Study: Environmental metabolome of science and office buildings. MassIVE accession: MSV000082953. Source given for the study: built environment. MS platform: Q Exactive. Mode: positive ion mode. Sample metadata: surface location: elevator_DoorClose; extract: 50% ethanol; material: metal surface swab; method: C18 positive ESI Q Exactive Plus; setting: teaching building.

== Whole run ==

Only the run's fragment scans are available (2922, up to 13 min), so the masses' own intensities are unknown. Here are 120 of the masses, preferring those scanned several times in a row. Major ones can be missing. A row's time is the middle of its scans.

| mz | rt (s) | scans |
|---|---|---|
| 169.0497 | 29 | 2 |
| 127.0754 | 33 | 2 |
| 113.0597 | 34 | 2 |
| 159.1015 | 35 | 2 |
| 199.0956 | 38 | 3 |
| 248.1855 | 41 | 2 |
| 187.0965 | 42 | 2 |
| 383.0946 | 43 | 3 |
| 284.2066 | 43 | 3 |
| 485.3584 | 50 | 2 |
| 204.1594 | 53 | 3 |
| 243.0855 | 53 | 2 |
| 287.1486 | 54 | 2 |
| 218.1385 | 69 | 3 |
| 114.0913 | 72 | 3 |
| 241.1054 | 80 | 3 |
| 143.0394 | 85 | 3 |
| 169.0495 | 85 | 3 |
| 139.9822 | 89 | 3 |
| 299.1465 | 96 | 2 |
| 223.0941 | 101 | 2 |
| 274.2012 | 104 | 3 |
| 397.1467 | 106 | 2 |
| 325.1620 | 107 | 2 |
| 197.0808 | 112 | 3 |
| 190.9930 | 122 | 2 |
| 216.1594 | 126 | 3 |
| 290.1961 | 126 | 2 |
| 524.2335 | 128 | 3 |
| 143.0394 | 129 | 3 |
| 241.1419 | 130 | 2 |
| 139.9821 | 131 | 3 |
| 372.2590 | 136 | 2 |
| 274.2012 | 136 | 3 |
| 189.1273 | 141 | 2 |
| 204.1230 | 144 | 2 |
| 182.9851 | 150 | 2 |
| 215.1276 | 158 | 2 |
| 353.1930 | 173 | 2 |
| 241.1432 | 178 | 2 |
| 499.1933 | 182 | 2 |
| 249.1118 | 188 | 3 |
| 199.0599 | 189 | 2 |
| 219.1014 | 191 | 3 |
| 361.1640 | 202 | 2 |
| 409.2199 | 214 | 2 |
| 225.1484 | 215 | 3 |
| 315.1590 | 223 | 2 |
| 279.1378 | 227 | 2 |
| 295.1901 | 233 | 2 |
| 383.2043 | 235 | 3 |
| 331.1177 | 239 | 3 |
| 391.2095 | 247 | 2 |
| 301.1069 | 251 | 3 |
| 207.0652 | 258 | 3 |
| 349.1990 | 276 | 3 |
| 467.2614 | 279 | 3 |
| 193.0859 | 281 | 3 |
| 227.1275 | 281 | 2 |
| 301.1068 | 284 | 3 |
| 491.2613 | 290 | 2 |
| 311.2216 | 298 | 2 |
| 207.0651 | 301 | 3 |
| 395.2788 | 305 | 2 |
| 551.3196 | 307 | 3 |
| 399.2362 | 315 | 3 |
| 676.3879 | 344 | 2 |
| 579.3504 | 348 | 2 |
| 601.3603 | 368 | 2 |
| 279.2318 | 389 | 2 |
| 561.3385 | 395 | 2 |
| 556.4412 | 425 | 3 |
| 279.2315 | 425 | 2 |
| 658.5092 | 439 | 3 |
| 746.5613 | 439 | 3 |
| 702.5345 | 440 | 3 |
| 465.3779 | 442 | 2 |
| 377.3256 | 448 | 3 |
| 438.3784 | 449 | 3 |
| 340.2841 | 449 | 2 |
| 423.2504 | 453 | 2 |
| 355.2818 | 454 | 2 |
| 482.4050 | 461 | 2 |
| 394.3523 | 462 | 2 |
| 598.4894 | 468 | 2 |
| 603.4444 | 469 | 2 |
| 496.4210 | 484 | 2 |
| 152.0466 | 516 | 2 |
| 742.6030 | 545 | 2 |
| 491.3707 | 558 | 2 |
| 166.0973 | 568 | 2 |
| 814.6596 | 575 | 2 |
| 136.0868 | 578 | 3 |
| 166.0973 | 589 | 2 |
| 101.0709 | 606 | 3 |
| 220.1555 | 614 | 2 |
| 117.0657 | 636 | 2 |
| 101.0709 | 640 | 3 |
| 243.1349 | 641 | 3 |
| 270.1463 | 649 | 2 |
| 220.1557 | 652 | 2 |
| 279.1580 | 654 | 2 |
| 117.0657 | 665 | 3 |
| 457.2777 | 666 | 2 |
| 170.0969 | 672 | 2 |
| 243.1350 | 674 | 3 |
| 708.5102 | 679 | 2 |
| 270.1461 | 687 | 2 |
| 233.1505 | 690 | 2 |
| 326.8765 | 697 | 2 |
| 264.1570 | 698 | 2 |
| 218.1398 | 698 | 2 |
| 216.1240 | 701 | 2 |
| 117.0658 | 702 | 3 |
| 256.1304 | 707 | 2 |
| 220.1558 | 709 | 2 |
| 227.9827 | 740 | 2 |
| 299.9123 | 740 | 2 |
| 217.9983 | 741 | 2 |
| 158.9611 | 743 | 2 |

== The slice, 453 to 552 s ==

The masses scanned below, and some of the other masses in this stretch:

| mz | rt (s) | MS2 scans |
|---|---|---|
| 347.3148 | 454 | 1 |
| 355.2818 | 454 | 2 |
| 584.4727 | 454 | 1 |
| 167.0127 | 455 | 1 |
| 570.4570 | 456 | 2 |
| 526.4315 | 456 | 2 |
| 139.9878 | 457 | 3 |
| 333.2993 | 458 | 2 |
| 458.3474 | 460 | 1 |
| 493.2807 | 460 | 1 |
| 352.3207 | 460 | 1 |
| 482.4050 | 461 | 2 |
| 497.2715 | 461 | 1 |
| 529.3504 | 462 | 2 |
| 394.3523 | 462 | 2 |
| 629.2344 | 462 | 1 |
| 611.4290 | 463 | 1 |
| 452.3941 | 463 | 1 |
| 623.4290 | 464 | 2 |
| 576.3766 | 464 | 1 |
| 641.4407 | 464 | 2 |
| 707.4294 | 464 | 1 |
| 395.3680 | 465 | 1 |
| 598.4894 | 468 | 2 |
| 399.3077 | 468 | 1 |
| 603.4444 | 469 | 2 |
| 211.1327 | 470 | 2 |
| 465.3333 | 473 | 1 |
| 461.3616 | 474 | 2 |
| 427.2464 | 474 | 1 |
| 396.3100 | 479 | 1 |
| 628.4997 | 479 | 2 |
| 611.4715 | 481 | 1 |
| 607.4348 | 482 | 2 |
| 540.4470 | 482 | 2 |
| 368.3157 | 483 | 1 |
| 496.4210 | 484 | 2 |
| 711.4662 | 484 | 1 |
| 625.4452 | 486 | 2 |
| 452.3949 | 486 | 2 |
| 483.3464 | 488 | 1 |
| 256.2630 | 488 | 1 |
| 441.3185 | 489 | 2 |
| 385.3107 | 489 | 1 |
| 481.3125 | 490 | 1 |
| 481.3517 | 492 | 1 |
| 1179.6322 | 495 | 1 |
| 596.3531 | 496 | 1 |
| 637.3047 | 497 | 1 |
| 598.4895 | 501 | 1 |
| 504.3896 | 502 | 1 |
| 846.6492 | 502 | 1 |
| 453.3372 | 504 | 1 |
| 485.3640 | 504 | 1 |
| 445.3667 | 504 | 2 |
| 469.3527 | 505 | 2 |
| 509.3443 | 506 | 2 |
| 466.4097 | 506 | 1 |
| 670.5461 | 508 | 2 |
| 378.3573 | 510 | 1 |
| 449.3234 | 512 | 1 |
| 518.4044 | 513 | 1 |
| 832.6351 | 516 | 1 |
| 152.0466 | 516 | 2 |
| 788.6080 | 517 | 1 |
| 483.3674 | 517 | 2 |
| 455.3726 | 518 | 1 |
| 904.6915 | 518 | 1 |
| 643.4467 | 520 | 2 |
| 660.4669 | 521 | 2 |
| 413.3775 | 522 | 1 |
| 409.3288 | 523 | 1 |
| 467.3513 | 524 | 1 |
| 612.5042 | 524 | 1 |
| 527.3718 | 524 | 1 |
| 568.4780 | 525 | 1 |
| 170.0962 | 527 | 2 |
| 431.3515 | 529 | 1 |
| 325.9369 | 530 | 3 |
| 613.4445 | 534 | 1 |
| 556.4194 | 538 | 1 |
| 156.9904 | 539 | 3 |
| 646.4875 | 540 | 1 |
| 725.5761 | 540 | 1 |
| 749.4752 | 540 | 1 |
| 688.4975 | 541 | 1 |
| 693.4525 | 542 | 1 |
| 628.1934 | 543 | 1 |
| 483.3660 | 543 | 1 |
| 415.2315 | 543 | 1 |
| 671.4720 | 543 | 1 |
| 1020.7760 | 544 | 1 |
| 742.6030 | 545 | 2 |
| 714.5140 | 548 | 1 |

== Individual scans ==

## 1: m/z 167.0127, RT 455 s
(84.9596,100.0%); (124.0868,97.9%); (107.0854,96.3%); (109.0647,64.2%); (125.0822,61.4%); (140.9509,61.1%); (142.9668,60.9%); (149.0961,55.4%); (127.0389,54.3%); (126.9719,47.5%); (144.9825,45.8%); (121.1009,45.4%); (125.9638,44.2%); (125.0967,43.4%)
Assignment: Reads as inorganic or metal-containing ion. A better scan would help confirm this.

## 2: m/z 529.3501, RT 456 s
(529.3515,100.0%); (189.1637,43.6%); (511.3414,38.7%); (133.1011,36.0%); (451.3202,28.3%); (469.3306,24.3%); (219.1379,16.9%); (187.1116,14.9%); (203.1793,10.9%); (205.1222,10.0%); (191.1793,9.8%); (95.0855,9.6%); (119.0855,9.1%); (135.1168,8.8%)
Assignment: Best ion formula, uncertain: C30H50NaO6+. This ion alone may not settle the call.
Peaks:
- 95.0855 C7H11+
- 119.0855 C9H11+
- 133.1011 C10H13+
- 135.1168 C10H15+
- 187.1116 C13H15O+
- 189.1637 C14H21+
- 191.1793 C14H23+
- 203.1793 C15H23+
- 205.1222 C13H17O2+
- 219.1379 C14H19O2+
- 451.3202 C30H43O3+
- 469.3306 C30H45O4+
- 529.3515 C30H50NaO6+ precursor

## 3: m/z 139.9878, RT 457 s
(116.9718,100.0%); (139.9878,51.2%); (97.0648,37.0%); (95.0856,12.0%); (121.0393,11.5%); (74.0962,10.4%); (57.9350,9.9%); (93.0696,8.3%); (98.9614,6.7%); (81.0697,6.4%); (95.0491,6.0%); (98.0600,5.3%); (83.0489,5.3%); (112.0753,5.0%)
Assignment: Reads as inorganic or metal-containing ion. A better scan would help confirm this.

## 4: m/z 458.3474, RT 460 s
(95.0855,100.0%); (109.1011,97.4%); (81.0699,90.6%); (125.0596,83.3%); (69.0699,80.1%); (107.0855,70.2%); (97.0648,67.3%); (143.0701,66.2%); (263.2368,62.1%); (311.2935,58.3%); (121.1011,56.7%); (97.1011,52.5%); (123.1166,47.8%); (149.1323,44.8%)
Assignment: C25H48NO6+; most likely C25H44O6 as [M+NH4]+. No structure assigned.
Peaks:
- 69.0699 C5H9+
- 81.0699 C6H9+
- 95.0855 C7H11+
- 97.0648 C6H9O+
- 97.1011 C7H13+
- 107.0855 C8H11+
- 109.1011 C8H13+
- 121.1011 C9H13+
- 123.1166 C9H15+
- 125.0596 C7H9O2+
- 143.0701 C7H11O3+
- 149.1323 C11H17+
- 263.2368 C18H31O+
- 311.2935 C20H39O2+

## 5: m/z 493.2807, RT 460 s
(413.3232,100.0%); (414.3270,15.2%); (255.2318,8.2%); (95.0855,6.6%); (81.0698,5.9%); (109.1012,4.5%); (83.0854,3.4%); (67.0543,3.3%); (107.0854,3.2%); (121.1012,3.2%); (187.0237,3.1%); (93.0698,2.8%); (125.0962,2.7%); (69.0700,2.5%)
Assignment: C22H46NaO8S+; most likely C22H46O8S as [M+Na]+. No structure assigned.
Peaks:
- 81.0698 C6H9+
- 95.0855 C7H11+
- 109.1012 C8H13+
- 255.2318 C16H31O2+
- 413.3232 C22H46NaO5+ (SO3 lost)
Structure candidates for C22H46O8S [M+Na]+, most likely first:
- CCCCCCCCCCCCCCOCCOCCOCCOCCOS(=O)(=O)O, p=41%
- something else, p=59%

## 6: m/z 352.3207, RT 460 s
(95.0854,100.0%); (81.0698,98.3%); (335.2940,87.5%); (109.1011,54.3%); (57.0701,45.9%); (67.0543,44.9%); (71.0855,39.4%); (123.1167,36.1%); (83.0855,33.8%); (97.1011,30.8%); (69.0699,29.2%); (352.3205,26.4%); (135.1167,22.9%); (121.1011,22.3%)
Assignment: A weak lead: FA 22:3, C22H38O2, [M+NH4]+.
Peaks:
- 57.0701 C4H9+
- 67.0543 C5H7+
- 69.0699 C5H9+
- 71.0855 C5H11+
- 81.0698 C6H9+
- 83.0855 C6H11+
- 95.0854 C7H11+
- 97.1011 C7H13+
- 109.1011 C8H13+
- 121.1011 C9H13+
- 123.1167 C9H15+
- 135.1167 C10H15+
- 335.2940 C22H39O2+ (NH3 lost)
- 352.3205 C22H42NO2+ precursor

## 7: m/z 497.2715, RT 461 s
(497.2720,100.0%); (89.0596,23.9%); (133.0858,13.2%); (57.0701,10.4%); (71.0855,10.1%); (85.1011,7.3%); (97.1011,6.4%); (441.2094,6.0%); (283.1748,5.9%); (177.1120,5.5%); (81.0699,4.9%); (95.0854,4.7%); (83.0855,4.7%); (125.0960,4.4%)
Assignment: C24H42NaO9+; most likely C24H42O9 as [M+Na]+. No structure assigned. A better scan would help confirm this.
Peaks:
- 57.0701 C4H9+
- 71.0855 C5H11+
- 81.0699 C6H9+
- 83.0855 C6H11+
- 85.1011 C6H13+
- 89.0596 C4H9O2+
- 95.0854 C7H11+
- 97.1011 C7H13+
- 125.0960 C8H13O+
- 133.0858 C6H13O3+
- 177.1120 C8H17O4+
- 283.1748 C12H27O7+
- 441.2094 C20H34NaO9+ (C4H8 lost)
- 497.2720 C24H42NaO9+ precursor

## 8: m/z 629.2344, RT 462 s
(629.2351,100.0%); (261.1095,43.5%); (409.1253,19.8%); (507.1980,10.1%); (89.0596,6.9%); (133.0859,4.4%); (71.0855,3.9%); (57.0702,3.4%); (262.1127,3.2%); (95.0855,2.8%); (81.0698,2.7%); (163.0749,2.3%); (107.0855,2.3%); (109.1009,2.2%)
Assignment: C34H38NaO10+; most likely C34H38O10 as [M+Na]+. No structure assigned.
Peaks:
- 57.0702 C4H9+
- 71.0855 C5H11+
- 81.0698 C6H9+
- 95.0855 C7H11+
- 107.0855 C8H11+
- 109.1009 C8H13+
- 163.0749 C10H11O2+
- 261.1095 C13H18NaO4+
- 409.1253 C21H22NaO7+
- 507.1980 C27H32NaO8+
- 629.2351 C34H38NaO10+ precursor

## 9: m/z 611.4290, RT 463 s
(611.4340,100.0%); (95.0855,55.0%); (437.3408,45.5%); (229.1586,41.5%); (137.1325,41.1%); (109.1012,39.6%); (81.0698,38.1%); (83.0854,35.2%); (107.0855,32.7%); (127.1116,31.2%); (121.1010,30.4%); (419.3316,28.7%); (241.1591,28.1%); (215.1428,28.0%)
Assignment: Fragments with one fitting formula: 137.1325 C10H17+, 127.1116 C8H15O+, 121.1010 C9H13+, 109.1012 C8H13+, 107.0855 C8H11+, 95.0855 C7H11+, 83.0854 C6H11+, 81.0698 C6H9+. Formula: undetermined. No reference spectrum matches.

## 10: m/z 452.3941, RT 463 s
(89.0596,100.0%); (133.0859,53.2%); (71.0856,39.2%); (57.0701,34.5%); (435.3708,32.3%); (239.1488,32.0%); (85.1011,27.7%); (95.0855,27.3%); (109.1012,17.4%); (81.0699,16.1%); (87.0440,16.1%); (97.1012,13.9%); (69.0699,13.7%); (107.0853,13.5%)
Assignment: Tentatively CCCCCCCCCCCCCCOCCOCCOCCOCCOCCO or a related isomer (C24H50O6, [M+NH4]+).
Peaks:
- 57.0701 C4H9+
- 69.0699 C5H9+
- 71.0856 C5H11+
- 81.0699 C6H9+
- 85.1011 C6H13+
- 87.0440 C4H7O2+
- 95.0855 C7H11+
- 97.1012 C7H13+
- 107.0853 C8H11+
- 109.1012 C8H13+
- 239.1488 C10H23O6+

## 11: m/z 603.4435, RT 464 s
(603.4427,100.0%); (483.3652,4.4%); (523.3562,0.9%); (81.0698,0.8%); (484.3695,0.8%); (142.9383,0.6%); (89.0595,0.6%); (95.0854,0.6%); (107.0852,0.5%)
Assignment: C31H64NaO9+; most likely C31H64O9 as [M+Na]+. No structure assigned. This ion alone may not settle the call.
Peaks:
- 81.0698 C6H9+
- 95.0854 C7H11+
- 107.0852 C8H11+
- 483.3652 C26H52NaO6+
- 603.4427 C31H64NaO9+ precursor

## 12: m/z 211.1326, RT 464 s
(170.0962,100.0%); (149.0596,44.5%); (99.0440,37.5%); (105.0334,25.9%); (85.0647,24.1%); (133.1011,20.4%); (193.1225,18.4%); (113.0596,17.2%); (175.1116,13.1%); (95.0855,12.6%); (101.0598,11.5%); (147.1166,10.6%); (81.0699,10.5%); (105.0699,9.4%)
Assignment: C12H19O3+; most likely C12H18O3 as [M+H]+. No structure assigned.
Peaks:
- 81.0699 C6H9+
- 85.0647 C5H9O+
- 95.0855 C7H11+
- 99.0440 C5H7O2+
- 101.0598 C5H9O2+
- 105.0334 C7H5O+
- 105.0699 C8H9+
- 113.0596 C6H9O2+ (C6H10O lost)
- 133.1011 C10H13+ (C2H6O3 lost)
- 147.1166 C11H15+ (CH2O2 + H2O lost)
- 149.0596 C9H9O2+
- 175.1116 C12H15O+ (2 H2O lost)
- 193.1225 C12H17O2+ (H2O lost)

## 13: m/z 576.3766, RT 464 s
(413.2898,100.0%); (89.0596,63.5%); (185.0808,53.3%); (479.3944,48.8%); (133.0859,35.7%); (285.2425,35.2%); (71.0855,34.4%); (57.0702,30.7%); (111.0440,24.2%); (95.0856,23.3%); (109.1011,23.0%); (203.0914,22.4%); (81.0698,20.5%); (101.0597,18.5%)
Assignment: Best ion formula, uncertain: C29H54NO10+.
Peaks:
- 57.0702 C4H9+
- 71.0855 C5H11+
- 81.0698 C6H9+
- 89.0596 C4H9O2+
- 95.0856 C7H11+
- 101.0597 C5H9O2+
- 109.1011 C8H13+
- 111.0440 C6H7O2+
- 133.0859 C6H13O3+
- 185.0808 C9H13O4+
- 203.0914 C9H15O5+
- 285.2425 C17H33O3+
- 413.2898 C23H41O6+

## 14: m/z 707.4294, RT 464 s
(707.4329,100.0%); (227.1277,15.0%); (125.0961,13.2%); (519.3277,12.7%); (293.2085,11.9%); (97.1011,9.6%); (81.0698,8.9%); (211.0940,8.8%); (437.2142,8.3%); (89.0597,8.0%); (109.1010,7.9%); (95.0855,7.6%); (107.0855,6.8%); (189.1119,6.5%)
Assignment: Fragments with one fitting formula: 125.0961 C8H13O+, 109.1010 C8H13+, 107.0855 C8H11+, 97.1011 C7H13+, 95.0855 C7H11+, 89.0597 C4H9O2+, 81.0698 C6H9+. Possible markers: 89.0597 (polyethylene glycol unit). Formula: undetermined. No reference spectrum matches.

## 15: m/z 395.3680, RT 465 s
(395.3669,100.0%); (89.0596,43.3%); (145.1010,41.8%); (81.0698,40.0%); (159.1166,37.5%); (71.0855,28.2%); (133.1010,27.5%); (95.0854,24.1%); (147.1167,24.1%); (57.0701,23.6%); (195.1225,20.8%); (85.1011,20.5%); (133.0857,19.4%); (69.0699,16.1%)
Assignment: Best ion formula, uncertain: C29H47+.
Peaks:
- 57.0701 C4H9+
- 69.0699 C5H9+
- 71.0855 C5H11+
- 81.0698 C6H9+
- 85.1011 C6H13+
- 95.0854 C7H11+
- 133.1010 C10H13+
- 145.1010 C11H13+
- 147.1167 C11H15+
- 159.1166 C12H15+
- 395.3669 C29H47+ precursor

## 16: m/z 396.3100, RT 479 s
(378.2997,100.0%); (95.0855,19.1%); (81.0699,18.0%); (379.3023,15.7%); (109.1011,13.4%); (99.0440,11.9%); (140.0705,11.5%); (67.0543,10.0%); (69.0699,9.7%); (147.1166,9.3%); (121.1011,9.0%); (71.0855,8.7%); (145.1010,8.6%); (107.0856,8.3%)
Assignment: Composition C23H42NO4+; not identified further.
Peaks:
- 67.0543 C5H7+
- 69.0699 C5H9+
- 71.0855 C5H11+
- 81.0699 C6H9+
- 95.0855 C7H11+
- 99.0440 C5H7O2+
- 107.0856 C8H11+
- 109.1011 C8H13+
- 121.1011 C9H13+
- 140.0705 C7H10NO2+
- 145.1010 C11H13+
- 147.1166 C11H15+
- 378.2997 C23H40NO3+ (H2O lost)

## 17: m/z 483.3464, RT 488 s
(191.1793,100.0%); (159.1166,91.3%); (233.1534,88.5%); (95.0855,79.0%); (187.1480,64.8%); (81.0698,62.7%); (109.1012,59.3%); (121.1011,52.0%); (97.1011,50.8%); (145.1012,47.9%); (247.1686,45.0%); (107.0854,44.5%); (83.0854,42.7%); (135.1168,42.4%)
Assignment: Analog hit: Ursolic acid | CC1CCC2(C(=O)O)CCC3(C)C(=CCC4C5(C)CCC(O)C(C)(C)C5CCC43C)C2C1C | [M+H-H2O]+ | delta +43.9898 | +CO2. (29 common, 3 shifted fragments) Ion formula C31H47O4+. Treat the relationship as a lead only.
Peaks:
- 81.0698 C6H9+
- 83.0854 C6H11+
- 95.0855 C7H11+
- 97.1011 C7H13+
- 107.0854 C8H11+
- 109.1012 C8H13+
- 121.1011 C9H13+
- 135.1168 C10H15+
- 145.1012 C11H13+
- 159.1166 C12H15+
- 187.1480 C14H19+
- 191.1793 C14H23+
- 233.1534 C15H21O2+
- 247.1686 C16H23O2+

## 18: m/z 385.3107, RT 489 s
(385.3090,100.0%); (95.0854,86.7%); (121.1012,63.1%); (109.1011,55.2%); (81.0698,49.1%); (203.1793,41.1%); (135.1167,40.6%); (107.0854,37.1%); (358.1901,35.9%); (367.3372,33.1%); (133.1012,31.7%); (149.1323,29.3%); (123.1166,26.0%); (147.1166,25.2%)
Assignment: Composition C26H41O2+; not identified further. Class: Steroids and steroid derivatives.
Peaks:
- 81.0698 C6H9+
- 95.0854 C7H11+
- 107.0854 C8H11+
- 109.1011 C8H13+
- 121.1012 C9H13+
- 123.1166 C9H15+
- 133.1012 C10H13+
- 135.1167 C10H15+
- 147.1166 C11H15+
- 149.1323 C11H17+
- 203.1793 C15H23+
- 385.3090 C26H41O2+ precursor

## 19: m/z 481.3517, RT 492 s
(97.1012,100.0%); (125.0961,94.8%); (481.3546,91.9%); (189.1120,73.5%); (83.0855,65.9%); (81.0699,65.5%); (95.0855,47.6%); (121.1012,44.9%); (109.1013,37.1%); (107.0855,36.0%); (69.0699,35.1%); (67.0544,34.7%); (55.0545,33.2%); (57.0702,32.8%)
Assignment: Best ion formula, uncertain: C28H49O6+.
Peaks:
- 55.0545 C4H7+
- 57.0702 C4H9+
- 67.0544 C5H7+
- 69.0699 C5H9+
- 81.0699 C6H9+
- 83.0855 C6H11+
- 95.0855 C7H11+
- 97.1012 C7H13+
- 107.0855 C8H11+
- 109.1013 C8H13+
- 121.1012 C9H13+
- 125.0961 C8H13O+
- 189.1120 C9H17O4+
- 481.3546 C28H49O6+ precursor

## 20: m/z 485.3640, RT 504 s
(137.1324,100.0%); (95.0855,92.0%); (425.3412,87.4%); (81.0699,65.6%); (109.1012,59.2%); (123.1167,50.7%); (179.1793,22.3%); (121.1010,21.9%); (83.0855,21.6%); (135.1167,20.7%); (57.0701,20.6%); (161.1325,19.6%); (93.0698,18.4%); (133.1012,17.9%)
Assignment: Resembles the [M+H-H2O]+ spectrum of Katonic acid methyl ester (COC(=O)C1(C)CCC2(C)CCC3(C)C(=CCC4C5(C)CCC(O)C(C)(C)C5CCC43C)C2C1, m/z 453.3727); the precursor differs by +O2. 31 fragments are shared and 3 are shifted. Ion formula C31H49O4+. The scaffold is a hypothesis.
Peaks:
- 57.0701 C4H9+
- 81.0699 C6H9+
- 83.0855 C6H11+
- 93.0698 C7H9+
- 95.0855 C7H11+
- 109.1012 C8H13+
- 121.1010 C9H13+
- 123.1167 C9H15+
- 133.1012 C10H13+
- 135.1167 C10H15+
- 137.1324 C10H17+
- 161.1325 C12H17+
- 425.3412 C29H45O2+ (C2H4O2 lost)

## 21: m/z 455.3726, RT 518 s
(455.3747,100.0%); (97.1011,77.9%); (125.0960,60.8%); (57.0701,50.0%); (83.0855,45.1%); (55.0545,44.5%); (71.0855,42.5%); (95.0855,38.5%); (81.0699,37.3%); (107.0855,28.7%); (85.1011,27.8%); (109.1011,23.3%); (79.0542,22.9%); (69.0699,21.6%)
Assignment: Best ion formula, uncertain: C27H51O5+. Class: Glycerolipids.
Peaks:
- 55.0545 C4H7+
- 57.0701 C4H9+
- 69.0699 C5H9+
- 71.0855 C5H11+
- 79.0542 C6H7+
- 81.0699 C6H9+
- 83.0855 C6H11+
- 85.1011 C6H13+
- 95.0855 C7H11+
- 97.1011 C7H13+
- 107.0855 C8H11+
- 109.1011 C8H13+
- 125.0960 C8H13O+
- 455.3747 C27H51O5+ precursor

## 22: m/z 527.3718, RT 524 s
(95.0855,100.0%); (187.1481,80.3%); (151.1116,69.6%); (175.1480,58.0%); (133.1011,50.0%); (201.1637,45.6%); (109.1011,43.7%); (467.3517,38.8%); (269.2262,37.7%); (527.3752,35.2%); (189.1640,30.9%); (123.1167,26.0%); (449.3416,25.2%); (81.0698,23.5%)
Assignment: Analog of 2a-Acetoxy-3,22-stictandione (CC(=O)OC1CC2(C)C(CCC3(C)C2CCC2C4(C)CCC(C)(C)C(=O)C4CCC23C)C(C)(C)C1=O); mass difference +27.9949, +CO. (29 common, 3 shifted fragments) So [M+H]+ of C33H50O5. The scaffold is a hypothesis.
Peaks:
- 81.0698 C6H9+
- 95.0855 C7H11+
- 109.1011 C8H13+
- 123.1167 C9H15+
- 133.1011 C10H13+
- 151.1116 C10H15O+
- 175.1480 C13H19+
- 187.1481 C14H19+
- 189.1640 C14H21+
- 201.1637 C15H21+
- 449.3416 C31H45O2+ (C2H6O3 lost)
- 467.3517 C31H47O3+ (C2H4O2 lost)
- 527.3752 C33H51O5+ precursor

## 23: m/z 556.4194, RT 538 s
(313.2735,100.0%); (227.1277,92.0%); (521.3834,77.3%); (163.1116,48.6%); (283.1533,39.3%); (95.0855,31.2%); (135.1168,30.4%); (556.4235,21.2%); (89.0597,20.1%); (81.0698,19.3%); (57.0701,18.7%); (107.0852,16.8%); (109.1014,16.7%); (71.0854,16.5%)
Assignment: C31H58NO7+; most likely C31H54O7 as [M+NH4]+. No structure assigned.
Peaks:
- 57.0701 C4H9+
- 71.0854 C5H11+
- 81.0698 C6H9+
- 95.0855 C7H11+
- 107.0852 C8H11+
- 109.1014 C8H13+
- 135.1168 C10H15+
- 163.1116 C11H15O+
- 227.1277 C12H19O4+
- 283.1533 C15H23O5+
- 313.2735 C19H37O3+
- 521.3834 C31H53O6+ (H2O + NH3 lost)
- 556.4235 C31H58NO7+ precursor

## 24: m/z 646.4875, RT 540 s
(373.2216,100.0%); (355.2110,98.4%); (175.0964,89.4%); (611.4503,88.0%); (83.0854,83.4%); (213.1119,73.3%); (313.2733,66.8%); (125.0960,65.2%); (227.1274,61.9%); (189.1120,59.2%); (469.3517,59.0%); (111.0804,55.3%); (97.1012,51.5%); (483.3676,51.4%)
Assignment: Best ion formula, uncertain: C35H68NO9+.
Peaks:
- 83.0854 C6H11+
- 97.1012 C7H13+
- 111.0804 C7H11O+
- 125.0960 C8H13O+
- 175.0964 C8H15O4+
- 189.1120 C9H17O4+
- 213.1119 C11H17O4+
- 227.1274 C12H19O4+
- 313.2733 C19H37O3+
- 355.2110 C19H31O6+
- 373.2216 C19H33O7+
- 469.3517 C27H49O6+
- 483.3676 C28H51O6+
- 611.4503 C35H63O8+ (H2O + NH3 lost)

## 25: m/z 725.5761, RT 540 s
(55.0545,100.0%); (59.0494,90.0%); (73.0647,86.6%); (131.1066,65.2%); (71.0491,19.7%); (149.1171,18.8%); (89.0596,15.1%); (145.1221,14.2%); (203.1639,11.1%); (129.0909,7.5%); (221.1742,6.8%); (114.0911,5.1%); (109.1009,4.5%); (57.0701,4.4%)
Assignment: Best ion formula, uncertain: C39H81O11+. This ion alone may not settle the call.
Peaks:
- 55.0545 C4H7+
- 57.0701 C4H9+
- 59.0494 C3H7O+
- 71.0491 C4H7O+
- 73.0647 C4H9O+
- 109.1009 C8H13+
- 129.0909 C7H13O2+
- 131.1066 C7H15O2+
- 145.1221 C8H17O2+
- 149.1171 C7H17O3+
- 203.1639 C11H23O3+
- 221.1742 C11H25O4+

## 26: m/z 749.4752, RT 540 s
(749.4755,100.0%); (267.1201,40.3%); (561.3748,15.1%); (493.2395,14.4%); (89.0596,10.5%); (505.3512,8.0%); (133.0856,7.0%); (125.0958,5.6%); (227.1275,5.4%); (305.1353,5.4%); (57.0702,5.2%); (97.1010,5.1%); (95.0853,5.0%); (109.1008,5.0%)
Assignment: Fragments with one fitting formula: 133.0856 C6H13O3+, 125.0958 C8H13O+, 109.1008 C8H13+, 97.1010 C7H13+, 95.0853 C7H11+, 89.0596 C4H9O2+, 57.0702 C4H9+. Possible markers: 133.0856 (polyethylene glycol unit), 89.0596 (polyethylene glycol unit). Formula: undetermined. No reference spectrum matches.

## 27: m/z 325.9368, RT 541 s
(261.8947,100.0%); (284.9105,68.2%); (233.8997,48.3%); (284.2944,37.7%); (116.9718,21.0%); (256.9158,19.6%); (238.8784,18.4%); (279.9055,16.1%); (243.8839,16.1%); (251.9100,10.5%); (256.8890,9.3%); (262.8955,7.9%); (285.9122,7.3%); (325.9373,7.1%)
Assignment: Reads as inorganic or metal-containing ion.

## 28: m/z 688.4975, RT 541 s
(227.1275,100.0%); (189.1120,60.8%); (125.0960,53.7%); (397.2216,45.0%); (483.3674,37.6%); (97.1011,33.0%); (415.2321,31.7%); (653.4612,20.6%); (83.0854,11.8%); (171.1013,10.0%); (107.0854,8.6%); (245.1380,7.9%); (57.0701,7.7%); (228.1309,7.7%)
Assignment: Best ion formula, uncertain: C37H70NO10+.
Peaks:
- 57.0701 C4H9+
- 83.0854 C6H11+
- 97.1011 C7H13+
- 107.0854 C8H11+
- 125.0960 C8H13O+
- 171.1013 C9H15O3+
- 189.1120 C9H17O4+
- 227.1275 C12H19O4+
- 245.1380 C12H21O5+
- 415.2321 C21H35O8+
- 483.3674 C28H51O6+
- 653.4612 C37H65O9+ (H2O + NH3 lost)

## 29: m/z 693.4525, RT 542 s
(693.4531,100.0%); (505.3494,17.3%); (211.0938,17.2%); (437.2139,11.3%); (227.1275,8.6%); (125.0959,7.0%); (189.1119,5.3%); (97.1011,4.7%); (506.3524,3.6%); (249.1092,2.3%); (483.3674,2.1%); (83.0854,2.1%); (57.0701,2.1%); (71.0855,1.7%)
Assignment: Best ion formula, uncertain: C37H66NaO10+.
Peaks:
- 57.0701 C4H9+
- 71.0855 C5H11+
- 83.0854 C6H11+
- 97.1011 C7H13+
- 125.0959 C8H13O+
- 189.1119 C9H17O4+
- 211.0938 C9H16NaO4+
- 227.1275 C12H19O4+
- 249.1092 C12H18NaO4+
- 437.2139 C21H34NaO8+
- 483.3674 C28H51O6+
- 505.3494 C28H50NaO6+
- 693.4531 C37H66NaO10+ precursor

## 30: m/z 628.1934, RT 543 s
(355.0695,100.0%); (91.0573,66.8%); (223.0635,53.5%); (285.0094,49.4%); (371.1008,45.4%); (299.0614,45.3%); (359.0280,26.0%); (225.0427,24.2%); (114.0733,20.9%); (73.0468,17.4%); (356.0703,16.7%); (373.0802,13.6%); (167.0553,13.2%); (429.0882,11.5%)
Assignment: Reads as siloxane background ion.

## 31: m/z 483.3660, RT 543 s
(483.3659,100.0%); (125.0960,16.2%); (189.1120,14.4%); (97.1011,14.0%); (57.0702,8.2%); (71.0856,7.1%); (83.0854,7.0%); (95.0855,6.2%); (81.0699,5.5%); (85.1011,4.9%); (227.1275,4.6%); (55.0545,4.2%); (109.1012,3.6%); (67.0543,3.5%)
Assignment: Fragments with one fitting formula: 125.0960 C8H13O+, 109.1012 C8H13+, 97.1011 C7H13+, 95.0855 C7H11+, 85.1011 C6H13+, 83.0854 C6H11+, 81.0699 C6H9+, 71.0856 C5H11+, 67.0543 C5H7+, 57.0702 C4H9+, 55.0545 C4H7+. Tentative formulas, best first: C28H51O6+, score 0.49. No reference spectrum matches.

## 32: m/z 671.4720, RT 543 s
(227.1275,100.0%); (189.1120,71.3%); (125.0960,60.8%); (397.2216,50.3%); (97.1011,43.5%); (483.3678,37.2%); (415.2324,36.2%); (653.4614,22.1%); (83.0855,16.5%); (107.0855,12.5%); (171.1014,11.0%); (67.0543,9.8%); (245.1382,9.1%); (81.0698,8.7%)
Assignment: Best ion formula, uncertain: C37H67O10+.
Peaks:
- 67.0543 C5H7+
- 81.0698 C6H9+
- 83.0855 C6H11+
- 97.1011 C7H13+
- 107.0855 C8H11+
- 125.0960 C8H13O+
- 171.1014 C9H15O3+
- 189.1120 C9H17O4+
- 227.1275 C12H19O4+
- 245.1382 C12H21O5+
- 397.2216 C21H33O7+
- 415.2324 C21H35O8+
- 483.3678 C28H51O6+
- 653.4614 C37H65O9+ (H2O lost)

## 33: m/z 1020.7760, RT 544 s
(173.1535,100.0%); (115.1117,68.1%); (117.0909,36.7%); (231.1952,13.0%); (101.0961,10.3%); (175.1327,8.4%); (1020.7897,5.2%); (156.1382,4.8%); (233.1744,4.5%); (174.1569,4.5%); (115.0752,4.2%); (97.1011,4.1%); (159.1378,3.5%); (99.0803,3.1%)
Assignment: Best ion formula, uncertain: C52H110NO17+.
Peaks:
- 97.1011 C7H13+
- 101.0961 C6H13O+
- 115.0752 C6H11O2+
- 115.1117 C7H15O+
- 117.0909 C6H13O2+
- 156.1382 C9H18NO+
- 173.1535 C10H21O2+
- 175.1327 C9H19O3+
- 231.1952 C13H27O3+
- 233.1744 C12H25O4+
Structure candidates for C52H106O17 [M+NH4]+, most likely first:
- CCCCOCC(C)OCC(C)OCC(C)OCC(C)OCC(C)OCC(C)OCC(C)OCC(C)OCC(C)OCC(C)OCC(C)OCC(C)OCC(C)OCC(C)OCC(C)OCC(C)O, p=48%
- something else, p=52%

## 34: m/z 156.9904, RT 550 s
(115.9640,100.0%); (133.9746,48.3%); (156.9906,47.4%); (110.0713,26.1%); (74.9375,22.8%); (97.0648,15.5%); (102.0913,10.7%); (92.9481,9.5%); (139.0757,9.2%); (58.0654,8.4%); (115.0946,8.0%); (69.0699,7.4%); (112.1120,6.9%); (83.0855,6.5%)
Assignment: Reads as inorganic or metal-containing ion. A better scan would help confirm this.

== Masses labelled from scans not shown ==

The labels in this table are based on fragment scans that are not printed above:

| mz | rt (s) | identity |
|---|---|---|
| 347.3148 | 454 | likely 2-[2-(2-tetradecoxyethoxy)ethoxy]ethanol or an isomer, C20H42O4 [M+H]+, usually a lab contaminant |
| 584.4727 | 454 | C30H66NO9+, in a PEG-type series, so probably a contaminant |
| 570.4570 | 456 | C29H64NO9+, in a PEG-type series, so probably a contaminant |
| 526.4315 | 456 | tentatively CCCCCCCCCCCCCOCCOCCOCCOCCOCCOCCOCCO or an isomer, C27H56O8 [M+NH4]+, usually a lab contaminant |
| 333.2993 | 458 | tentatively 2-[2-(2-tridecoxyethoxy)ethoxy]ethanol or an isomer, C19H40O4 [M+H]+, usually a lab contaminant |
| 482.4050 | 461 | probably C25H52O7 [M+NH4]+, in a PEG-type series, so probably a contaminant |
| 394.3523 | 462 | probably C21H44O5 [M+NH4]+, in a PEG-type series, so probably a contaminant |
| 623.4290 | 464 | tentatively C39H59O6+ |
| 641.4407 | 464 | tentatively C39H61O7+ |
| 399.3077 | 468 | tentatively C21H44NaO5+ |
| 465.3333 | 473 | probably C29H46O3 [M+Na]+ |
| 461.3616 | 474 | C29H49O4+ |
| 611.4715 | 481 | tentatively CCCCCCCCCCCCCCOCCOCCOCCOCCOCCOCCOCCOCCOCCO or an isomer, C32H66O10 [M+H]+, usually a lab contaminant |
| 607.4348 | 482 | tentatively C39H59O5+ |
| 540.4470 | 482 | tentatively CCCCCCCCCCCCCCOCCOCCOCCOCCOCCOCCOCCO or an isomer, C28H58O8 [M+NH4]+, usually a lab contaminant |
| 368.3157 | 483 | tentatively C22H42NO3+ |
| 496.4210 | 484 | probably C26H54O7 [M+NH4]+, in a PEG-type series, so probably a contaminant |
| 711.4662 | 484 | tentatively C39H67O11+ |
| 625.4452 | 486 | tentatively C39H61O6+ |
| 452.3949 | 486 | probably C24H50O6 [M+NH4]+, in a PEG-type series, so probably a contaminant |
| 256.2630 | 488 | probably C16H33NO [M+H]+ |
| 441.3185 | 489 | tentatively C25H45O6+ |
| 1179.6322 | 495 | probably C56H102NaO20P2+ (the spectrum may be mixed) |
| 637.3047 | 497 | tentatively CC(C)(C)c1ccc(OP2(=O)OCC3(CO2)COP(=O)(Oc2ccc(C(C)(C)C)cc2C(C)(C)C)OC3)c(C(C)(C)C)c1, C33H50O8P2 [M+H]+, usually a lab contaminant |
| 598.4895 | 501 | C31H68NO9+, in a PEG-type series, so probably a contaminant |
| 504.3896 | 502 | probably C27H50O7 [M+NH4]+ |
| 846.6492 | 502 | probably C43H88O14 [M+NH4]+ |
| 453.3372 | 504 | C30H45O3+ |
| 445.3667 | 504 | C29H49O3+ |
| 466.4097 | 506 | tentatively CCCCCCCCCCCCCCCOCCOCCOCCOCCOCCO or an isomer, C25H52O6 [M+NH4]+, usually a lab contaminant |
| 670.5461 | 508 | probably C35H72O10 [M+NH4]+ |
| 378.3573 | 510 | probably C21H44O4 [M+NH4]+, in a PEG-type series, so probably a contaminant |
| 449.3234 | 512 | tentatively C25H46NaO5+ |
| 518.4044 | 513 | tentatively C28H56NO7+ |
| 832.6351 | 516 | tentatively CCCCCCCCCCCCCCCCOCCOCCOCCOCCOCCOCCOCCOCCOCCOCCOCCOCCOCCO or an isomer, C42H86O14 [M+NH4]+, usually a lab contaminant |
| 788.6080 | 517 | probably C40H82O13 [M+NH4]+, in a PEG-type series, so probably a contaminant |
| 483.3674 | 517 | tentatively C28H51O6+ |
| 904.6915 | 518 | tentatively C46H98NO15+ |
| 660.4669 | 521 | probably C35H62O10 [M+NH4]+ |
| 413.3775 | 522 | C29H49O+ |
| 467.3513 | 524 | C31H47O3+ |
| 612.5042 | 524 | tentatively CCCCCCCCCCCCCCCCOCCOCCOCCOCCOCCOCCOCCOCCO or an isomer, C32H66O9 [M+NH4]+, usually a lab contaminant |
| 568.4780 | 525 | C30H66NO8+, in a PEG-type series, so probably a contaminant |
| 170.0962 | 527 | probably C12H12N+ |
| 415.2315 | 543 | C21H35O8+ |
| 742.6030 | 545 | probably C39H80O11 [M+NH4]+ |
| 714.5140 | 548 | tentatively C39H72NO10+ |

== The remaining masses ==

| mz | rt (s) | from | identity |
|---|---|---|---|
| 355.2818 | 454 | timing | probably [M+Na]+ of the molecule that gives 333.2993 (tentatively 2-[2-(2-tridecoxyethoxy)ethoxy]ethanol or an isomer), usually a lab contaminant |
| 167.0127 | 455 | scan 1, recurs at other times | probably an inorganic or metal-containing ion (perhaps background, or a peak's tail) |
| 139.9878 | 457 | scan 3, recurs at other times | probably an inorganic or metal-containing ion (perhaps background, or a peak's tail) |
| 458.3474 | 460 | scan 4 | probably C25H44O6 [M+NH4]+ |
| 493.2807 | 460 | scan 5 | probably C22H46O8S [M+Na]+ |
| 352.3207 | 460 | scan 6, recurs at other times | tentatively FA 22:3, C22H38O2 [M+NH4]+ (perhaps background, or a peak's tail) |
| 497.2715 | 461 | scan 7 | probably C24H42O9 [M+Na]+ |
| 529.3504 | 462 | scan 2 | tentatively C30H50NaO6+ |
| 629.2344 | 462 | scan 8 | probably C34H38O10 [M+Na]+ |
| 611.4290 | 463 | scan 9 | unlabelled |
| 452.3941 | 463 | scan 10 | tentatively CCCCCCCCCCCCCCOCCOCCOCCOCCOCCO or an isomer, C24H50O6 [M+NH4]+, usually a lab contaminant |
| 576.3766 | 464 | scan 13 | tentatively C29H54NO10+ |
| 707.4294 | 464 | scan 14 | unlabelled |
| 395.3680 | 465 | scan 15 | tentatively C29H47+ |
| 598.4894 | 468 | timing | probably [M+NH4]+ of the molecule that gives 603.4444 (C31H64O9) |
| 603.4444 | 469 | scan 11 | probably C31H64O9 [M+Na]+ |
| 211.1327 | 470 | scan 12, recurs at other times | probably C12H18O3 [M+H]+ (perhaps background, or a peak's tail) |
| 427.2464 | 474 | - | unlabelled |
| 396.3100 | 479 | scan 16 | C23H42NO4+ |
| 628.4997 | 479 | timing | probably [M+NH4]+ of the molecule that gives 611.4715 (tentatively CCCCCCCCCCCCCCOCCOCCOCCOCCOCCOCCOCCOCCOCCO or an isomer), usually a lab contaminant |
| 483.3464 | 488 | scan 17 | C31H47O4+ |
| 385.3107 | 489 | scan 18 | C26H41O2+ |
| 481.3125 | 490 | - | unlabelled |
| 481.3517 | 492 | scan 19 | tentatively C28H49O6+ |
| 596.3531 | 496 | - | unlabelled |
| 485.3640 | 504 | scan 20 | C31H49O4+ |
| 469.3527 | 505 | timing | probably [M+H-H2O]+ of the molecule that gives 504.3896 (C27H50O7) |
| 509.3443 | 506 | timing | probably [M+Na]+ of the molecule that gives 504.3896 (C27H50O7) |
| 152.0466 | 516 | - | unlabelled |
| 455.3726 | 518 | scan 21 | tentatively C27H51O5+ |
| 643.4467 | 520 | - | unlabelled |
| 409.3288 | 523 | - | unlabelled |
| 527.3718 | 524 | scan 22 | probably C33H50O5 [M+H]+ |
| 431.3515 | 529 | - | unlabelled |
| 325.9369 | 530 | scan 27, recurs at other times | probably an inorganic or metal-containing ion (perhaps background, or a peak's tail) |
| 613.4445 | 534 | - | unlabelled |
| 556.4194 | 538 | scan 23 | probably C31H54O7 [M+NH4]+ |
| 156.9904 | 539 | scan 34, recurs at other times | probably an inorganic or metal-containing ion (perhaps background, or a peak's tail) |
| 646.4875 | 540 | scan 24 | tentatively C35H68NO9+ |
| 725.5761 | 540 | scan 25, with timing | probably [M+H]+ of the molecule that gives 742.6030 (C39H80O11) |
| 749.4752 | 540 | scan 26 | unlabelled |
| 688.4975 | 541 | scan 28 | tentatively C37H70NO10+ |
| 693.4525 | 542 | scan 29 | tentatively C37H66NaO10+ |
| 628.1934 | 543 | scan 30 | probably a siloxane background ion |
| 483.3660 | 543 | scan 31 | unlabelled |
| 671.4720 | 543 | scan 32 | tentatively C37H67O10+ |
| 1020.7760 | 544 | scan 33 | tentatively C52H110NO17+ |

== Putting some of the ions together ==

- At 458 s, 2 masses probably come from one molecule, tentatively 2-[2-(2-tridecoxyethoxy)ethoxy]ethanol or an isomer (C19H40O4), usually a lab contaminant: 333.2993 [M+H]+ and 355.2818 [M+Na]+.
- At 469 s, 2 masses probably come from one molecule, C31H64O9: 603.4444 [M+Na]+ and 598.4894 [M+NH4]+.
- At 481 s, 2 masses probably come from one molecule, tentatively CCCCCCCCCCCCCCOCCOCCOCCOCCOCCOCCOCCOCCOCCO or an isomer (C32H66O10), usually a lab contaminant: 611.4715 [M+H]+ and 628.4997 [M+NH4]+.
- At 502 s, 3 masses probably come from one molecule, C27H50O7: 504.3896 [M+NH4]+, 509.3443 [M+Na]+ and 469.3527 [M+H-H2O]+.
- At 545 s, 2 masses probably come from one molecule, C39H80O11: 742.6030 [M+NH4]+ and 725.5761 [M+H]+.